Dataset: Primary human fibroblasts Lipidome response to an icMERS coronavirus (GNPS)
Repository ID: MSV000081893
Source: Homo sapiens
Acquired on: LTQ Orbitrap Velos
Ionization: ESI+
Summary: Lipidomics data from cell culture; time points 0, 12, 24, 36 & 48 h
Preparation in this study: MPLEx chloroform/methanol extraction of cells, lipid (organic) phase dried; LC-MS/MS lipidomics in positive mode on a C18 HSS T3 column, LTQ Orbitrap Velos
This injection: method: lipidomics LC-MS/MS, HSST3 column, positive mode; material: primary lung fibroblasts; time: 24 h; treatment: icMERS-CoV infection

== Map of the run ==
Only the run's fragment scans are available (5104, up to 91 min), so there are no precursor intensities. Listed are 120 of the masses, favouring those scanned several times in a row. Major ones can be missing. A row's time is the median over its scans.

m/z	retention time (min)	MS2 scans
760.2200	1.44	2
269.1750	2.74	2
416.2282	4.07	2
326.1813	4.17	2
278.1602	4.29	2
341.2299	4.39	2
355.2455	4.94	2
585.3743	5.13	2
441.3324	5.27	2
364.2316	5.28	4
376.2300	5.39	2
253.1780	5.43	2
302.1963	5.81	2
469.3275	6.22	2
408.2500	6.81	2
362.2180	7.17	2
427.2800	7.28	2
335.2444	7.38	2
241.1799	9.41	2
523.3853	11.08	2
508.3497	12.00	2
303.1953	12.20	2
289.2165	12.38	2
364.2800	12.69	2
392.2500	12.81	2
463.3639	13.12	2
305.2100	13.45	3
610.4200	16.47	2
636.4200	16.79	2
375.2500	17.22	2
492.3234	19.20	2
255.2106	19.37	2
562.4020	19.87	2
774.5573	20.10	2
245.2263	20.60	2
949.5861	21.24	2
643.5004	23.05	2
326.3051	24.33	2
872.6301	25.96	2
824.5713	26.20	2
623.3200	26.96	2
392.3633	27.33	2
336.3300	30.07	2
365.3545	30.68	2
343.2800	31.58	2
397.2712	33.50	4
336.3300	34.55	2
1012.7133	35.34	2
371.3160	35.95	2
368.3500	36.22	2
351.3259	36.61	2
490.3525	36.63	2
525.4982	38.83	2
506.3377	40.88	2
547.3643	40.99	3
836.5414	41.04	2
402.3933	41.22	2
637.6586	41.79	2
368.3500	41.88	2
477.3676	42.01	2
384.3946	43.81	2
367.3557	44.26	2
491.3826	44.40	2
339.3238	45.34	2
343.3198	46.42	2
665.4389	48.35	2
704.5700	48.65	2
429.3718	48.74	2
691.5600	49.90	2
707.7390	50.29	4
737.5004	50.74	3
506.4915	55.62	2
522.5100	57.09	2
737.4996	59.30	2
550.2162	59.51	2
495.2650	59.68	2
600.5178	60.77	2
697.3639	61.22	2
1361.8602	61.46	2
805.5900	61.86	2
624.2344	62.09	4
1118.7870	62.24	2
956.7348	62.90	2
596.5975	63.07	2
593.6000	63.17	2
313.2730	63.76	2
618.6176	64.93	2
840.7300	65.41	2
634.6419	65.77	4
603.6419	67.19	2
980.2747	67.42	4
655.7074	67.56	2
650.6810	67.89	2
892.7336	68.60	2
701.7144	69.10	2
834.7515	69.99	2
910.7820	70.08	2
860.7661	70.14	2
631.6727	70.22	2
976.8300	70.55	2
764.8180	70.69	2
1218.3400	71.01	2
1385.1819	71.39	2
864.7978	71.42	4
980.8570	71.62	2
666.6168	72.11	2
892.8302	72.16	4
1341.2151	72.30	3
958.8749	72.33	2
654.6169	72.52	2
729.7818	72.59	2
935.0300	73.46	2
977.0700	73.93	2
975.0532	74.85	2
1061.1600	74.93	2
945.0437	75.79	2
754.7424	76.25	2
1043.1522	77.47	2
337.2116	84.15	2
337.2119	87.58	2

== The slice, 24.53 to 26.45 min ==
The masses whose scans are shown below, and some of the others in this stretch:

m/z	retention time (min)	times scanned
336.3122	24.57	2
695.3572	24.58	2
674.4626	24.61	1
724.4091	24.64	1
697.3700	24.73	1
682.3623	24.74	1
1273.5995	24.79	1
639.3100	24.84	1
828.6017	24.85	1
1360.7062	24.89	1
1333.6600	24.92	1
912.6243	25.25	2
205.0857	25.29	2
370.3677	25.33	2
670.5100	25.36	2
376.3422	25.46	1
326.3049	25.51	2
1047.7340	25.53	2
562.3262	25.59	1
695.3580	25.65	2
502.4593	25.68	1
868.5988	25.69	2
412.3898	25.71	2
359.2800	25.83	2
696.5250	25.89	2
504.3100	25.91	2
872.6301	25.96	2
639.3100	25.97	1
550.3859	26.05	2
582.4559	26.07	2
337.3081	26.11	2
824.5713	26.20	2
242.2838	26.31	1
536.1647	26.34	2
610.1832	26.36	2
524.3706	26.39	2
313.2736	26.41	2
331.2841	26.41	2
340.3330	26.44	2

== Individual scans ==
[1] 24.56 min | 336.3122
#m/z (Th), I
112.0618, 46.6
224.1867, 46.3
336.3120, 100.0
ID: Tentatively CC(C)(C)CC(C)(C)Nc1ncnc(NC(C)(C)CC(C)(C)C)n1 (C19H37N5, [M+H]+). Confidence 0.51. Likely class: Triazines.
Possible structures for C19H37N5 [M+H]+ (probability):
  CC(C)(C)CC(C)(C)Nc1ncnc(NC(C)(C)CC(C)(C)C)n1, p=51%
  2-N,4-N-bis(2-ethylhexyl)-1,3,5-triazine-2,4-diamine, CCCCC(CC)CNc1ncnc(NCC(CC)CCCC)n1, p=6%
  CCC(C)(C)C(C)(C)Nc1ncnc(NC(C)(C)C(C)(C)CC)n1, p=3%
  not listed, p=40%
Fragment ions:
  m/z 336.3120 C19H38N5+ precursor
  m/z 224.1867 C11H22N5+

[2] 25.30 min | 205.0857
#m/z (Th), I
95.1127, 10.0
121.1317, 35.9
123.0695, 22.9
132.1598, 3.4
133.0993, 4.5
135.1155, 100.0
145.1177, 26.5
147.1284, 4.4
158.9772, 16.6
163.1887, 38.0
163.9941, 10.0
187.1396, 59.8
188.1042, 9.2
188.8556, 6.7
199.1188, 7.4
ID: The ion is C12H13O3+. A better scan would help confirm this. Some main peaks are unassigned, so the spectrum may be mixed.

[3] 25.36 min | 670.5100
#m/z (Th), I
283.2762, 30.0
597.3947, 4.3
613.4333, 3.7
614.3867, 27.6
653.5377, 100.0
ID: The ion is C34H72NO11+. A better scan would help confirm this. Some main peaks are unassigned, so the spectrum may be mixed.

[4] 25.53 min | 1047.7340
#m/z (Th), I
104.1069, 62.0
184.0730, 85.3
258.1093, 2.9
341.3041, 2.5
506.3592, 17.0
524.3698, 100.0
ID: The ion is C52H109N2O14P2+. Confidence 0.99.
Fragment ions:
  m/z 184.0730 C5H15NO4P+
  m/z 104.1069 C5H14NO+

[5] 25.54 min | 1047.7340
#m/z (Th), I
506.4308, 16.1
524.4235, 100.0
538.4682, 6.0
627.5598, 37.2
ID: The ion is C52H109N2O14P2+. A better scan would help confirm this. Some main peaks are unassigned, so the spectrum may be mixed.

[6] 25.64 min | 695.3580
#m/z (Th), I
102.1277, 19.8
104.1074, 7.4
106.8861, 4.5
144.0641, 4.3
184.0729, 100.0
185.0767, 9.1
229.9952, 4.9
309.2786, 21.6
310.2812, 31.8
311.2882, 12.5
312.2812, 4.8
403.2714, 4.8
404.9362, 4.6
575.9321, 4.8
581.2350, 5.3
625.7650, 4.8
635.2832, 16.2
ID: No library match. No confident formula. Small ions: 104.1074 C5H14NO+, 102.1277 C6H16N+.

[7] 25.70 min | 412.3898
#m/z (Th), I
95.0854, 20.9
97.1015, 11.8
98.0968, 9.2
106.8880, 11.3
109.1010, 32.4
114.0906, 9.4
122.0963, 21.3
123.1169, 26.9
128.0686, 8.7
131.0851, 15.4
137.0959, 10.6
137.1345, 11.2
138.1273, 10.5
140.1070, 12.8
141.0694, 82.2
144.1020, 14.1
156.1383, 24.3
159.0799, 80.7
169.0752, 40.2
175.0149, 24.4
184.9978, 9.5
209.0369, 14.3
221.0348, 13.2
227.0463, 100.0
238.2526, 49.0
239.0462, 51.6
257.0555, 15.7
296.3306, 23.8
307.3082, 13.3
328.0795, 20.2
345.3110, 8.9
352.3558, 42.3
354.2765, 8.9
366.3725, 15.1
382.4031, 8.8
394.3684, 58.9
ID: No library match. No confident formula. Small ions: 141.0694 C11H9+, 138.1273 C9H16N+, 131.0851 C10H11+, 123.1169 C9H15+, 122.0963 C8H12N+, 109.1010 C8H13+, 98.0968 C6H12N+, 97.1015 C7H13+, 95.0854 C7H11+.

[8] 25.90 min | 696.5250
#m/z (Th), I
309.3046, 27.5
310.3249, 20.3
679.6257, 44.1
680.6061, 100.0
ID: Reads as inorganic or metal-containing ion. Confidence 0.80.

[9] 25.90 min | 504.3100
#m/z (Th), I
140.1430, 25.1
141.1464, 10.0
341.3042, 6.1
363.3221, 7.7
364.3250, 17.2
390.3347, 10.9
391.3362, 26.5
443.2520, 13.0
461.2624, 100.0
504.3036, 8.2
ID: Likely the lipid LPE 18:0 (C23H48NO7P, [M+Na]+). Confidence 0.86.
Fragment ions:
  m/z 504.3036 C23H48NNaO7P+ precursor
  m/z 461.2624 C21H43NaO7P+ loss of C2H5N
  m/z 443.2520 C21H41NaO6P+ loss of C2H7NO
  m/z 363.3221 C22H44NaO2+
  m/z 341.3042 C21H41O3+
  m/z 140.1430 C9H18N+

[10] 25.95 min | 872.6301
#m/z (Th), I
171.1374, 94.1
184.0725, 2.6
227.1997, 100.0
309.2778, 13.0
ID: Tentatively CCCCCCCCCCCC(=O)OCCOCCOCCOCCOCCOCCOCCOCCOCCOCCOCCOCCOC(=O)CCCCCCC or a related isomer (C44H86O15, [M+NH4]+). Confidence 0.53.
Possible structures for C44H86O15 [M+NH4]+ (probability):
  CCCCCCCCCCCC(=O)OCCOCCOCCOCCOCCOCCOCCOCCOCCOCCOCCOCCOC(=O)CCCCCCC, p=44%
  CCCCCCCCCCCC(=O)OCCOCCOCCOCCOCCOCCOCCOCCOCCOCCOCCOCCOC(=O)C(CC)CCCC, p=3%
  not listed, p=53%
Fragment ions:
  m/z 309.2778 C20H37O2+
  m/z 227.1997 C14H27O2+
  m/z 171.1374 C10H19O2+

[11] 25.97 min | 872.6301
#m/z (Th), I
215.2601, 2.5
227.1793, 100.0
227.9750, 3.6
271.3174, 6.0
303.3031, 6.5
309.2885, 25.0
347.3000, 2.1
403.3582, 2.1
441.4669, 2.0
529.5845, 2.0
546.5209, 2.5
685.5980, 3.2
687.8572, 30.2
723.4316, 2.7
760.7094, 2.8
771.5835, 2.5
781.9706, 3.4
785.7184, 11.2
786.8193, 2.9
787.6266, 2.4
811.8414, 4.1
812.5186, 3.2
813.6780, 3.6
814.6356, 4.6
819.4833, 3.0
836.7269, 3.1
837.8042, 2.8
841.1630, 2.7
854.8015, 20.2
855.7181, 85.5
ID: The ion is C44H90NO15+. A better scan would help confirm this. Some main peaks are unassigned, so the spectrum may be mixed.

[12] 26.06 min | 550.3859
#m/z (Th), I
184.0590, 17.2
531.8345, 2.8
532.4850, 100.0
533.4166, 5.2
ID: Tentative composition C28H57NO7P+. Some main peaks are unassigned, so the spectrum may be mixed.

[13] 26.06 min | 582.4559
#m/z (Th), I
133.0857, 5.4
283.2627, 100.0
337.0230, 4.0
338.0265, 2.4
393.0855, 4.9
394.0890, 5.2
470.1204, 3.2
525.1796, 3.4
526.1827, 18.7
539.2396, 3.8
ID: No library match. Formula candidates: C30H64NO9+, score 0.10.

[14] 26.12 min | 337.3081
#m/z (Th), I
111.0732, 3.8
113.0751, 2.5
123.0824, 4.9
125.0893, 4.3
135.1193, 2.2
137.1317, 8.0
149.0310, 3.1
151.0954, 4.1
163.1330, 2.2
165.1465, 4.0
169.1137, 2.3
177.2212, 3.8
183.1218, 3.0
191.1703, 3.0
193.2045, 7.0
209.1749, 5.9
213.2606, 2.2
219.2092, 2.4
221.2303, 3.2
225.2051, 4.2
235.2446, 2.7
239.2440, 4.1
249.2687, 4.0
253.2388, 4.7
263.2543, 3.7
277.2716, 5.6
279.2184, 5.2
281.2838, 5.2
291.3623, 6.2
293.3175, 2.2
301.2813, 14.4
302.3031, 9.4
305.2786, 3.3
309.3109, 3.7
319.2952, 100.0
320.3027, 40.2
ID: The ion is C22H41O2+. A better scan would help confirm this.

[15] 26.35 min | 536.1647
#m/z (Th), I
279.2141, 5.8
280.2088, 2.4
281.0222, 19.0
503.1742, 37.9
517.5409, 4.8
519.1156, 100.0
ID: Reads as siloxane background ion. A better scan would help confirm this. Confidence 0.93.

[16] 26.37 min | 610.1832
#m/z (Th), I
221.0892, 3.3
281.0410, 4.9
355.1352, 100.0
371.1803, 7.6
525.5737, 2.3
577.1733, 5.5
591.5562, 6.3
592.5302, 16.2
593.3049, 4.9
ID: Reads as siloxane background ion. A better scan would help confirm this. Confidence 0.93.

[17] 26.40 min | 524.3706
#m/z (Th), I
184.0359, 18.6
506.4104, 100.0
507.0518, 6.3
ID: The ion is C26H55NO7P+. A better scan would help confirm this. Some main peaks are unassigned, so the spectrum may be mixed.

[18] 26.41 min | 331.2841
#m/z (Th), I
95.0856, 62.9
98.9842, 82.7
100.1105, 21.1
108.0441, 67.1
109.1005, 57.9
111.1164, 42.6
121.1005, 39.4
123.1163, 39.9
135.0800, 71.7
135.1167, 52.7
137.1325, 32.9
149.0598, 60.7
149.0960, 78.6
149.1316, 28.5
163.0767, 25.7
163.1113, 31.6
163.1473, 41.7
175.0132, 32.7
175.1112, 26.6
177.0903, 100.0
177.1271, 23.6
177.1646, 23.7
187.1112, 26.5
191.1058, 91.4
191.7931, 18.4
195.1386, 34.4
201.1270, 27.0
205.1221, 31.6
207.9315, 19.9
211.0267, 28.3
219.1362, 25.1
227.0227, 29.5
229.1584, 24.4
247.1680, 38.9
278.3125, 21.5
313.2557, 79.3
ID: Tentative composition C19H39O4+. A better scan would help confirm this.

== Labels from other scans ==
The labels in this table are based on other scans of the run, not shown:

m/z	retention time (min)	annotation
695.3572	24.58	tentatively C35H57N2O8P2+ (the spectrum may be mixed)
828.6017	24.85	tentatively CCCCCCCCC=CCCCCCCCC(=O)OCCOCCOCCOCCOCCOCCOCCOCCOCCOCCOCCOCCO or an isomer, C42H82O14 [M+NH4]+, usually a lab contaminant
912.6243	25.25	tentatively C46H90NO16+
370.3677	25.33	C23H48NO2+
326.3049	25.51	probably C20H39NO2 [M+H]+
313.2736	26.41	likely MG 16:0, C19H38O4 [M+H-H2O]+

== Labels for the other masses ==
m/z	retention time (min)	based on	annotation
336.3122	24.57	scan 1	tentatively CC(C)(C)CC(C)(C)Nc1ncnc(NC(C)(C)CC(C)(C)C)n1, C19H37N5 [M+H]+, usually a lab contaminant
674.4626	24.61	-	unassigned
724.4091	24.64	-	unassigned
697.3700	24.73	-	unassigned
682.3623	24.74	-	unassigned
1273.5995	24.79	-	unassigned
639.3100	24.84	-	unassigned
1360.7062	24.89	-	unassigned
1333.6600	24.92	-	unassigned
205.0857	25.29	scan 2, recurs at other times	probably C12H13O3+ (the spectrum may be mixed) (perhaps background, or a peak's tail)
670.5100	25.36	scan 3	probably C34H72NO11+ (the spectrum may be mixed)
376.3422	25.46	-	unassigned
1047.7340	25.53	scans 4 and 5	C52H109N2O14P2+
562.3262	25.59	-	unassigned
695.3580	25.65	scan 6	unassigned
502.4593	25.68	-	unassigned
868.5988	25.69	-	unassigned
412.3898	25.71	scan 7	unassigned
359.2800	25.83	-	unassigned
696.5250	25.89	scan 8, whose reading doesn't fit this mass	unassigned
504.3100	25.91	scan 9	likely LPE 18:0, C23H48NO7P [M+Na]+
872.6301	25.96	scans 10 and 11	tentatively CCCCCCCCCCCC(=O)OCCOCCOCCOCCOCCOCCOCCOCCOCCOCCOCCOCCOC(=O)CCCCCCC or an isomer, C44H86O15 [M+NH4]+, usually a lab contaminant
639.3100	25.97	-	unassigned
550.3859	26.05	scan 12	tentatively C28H57NO7P+ (the spectrum may be mixed)
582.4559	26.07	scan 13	unassigned
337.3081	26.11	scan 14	probably C22H41O2+
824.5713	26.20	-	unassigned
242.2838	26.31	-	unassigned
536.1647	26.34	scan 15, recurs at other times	probably a siloxane background ion (perhaps background, or a peak's tail)
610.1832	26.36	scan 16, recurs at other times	probably a siloxane background ion (perhaps background, or a peak's tail)
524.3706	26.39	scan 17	probably C26H55NO7P+ (the spectrum may be mixed)
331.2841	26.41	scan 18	tentatively C19H39O4+
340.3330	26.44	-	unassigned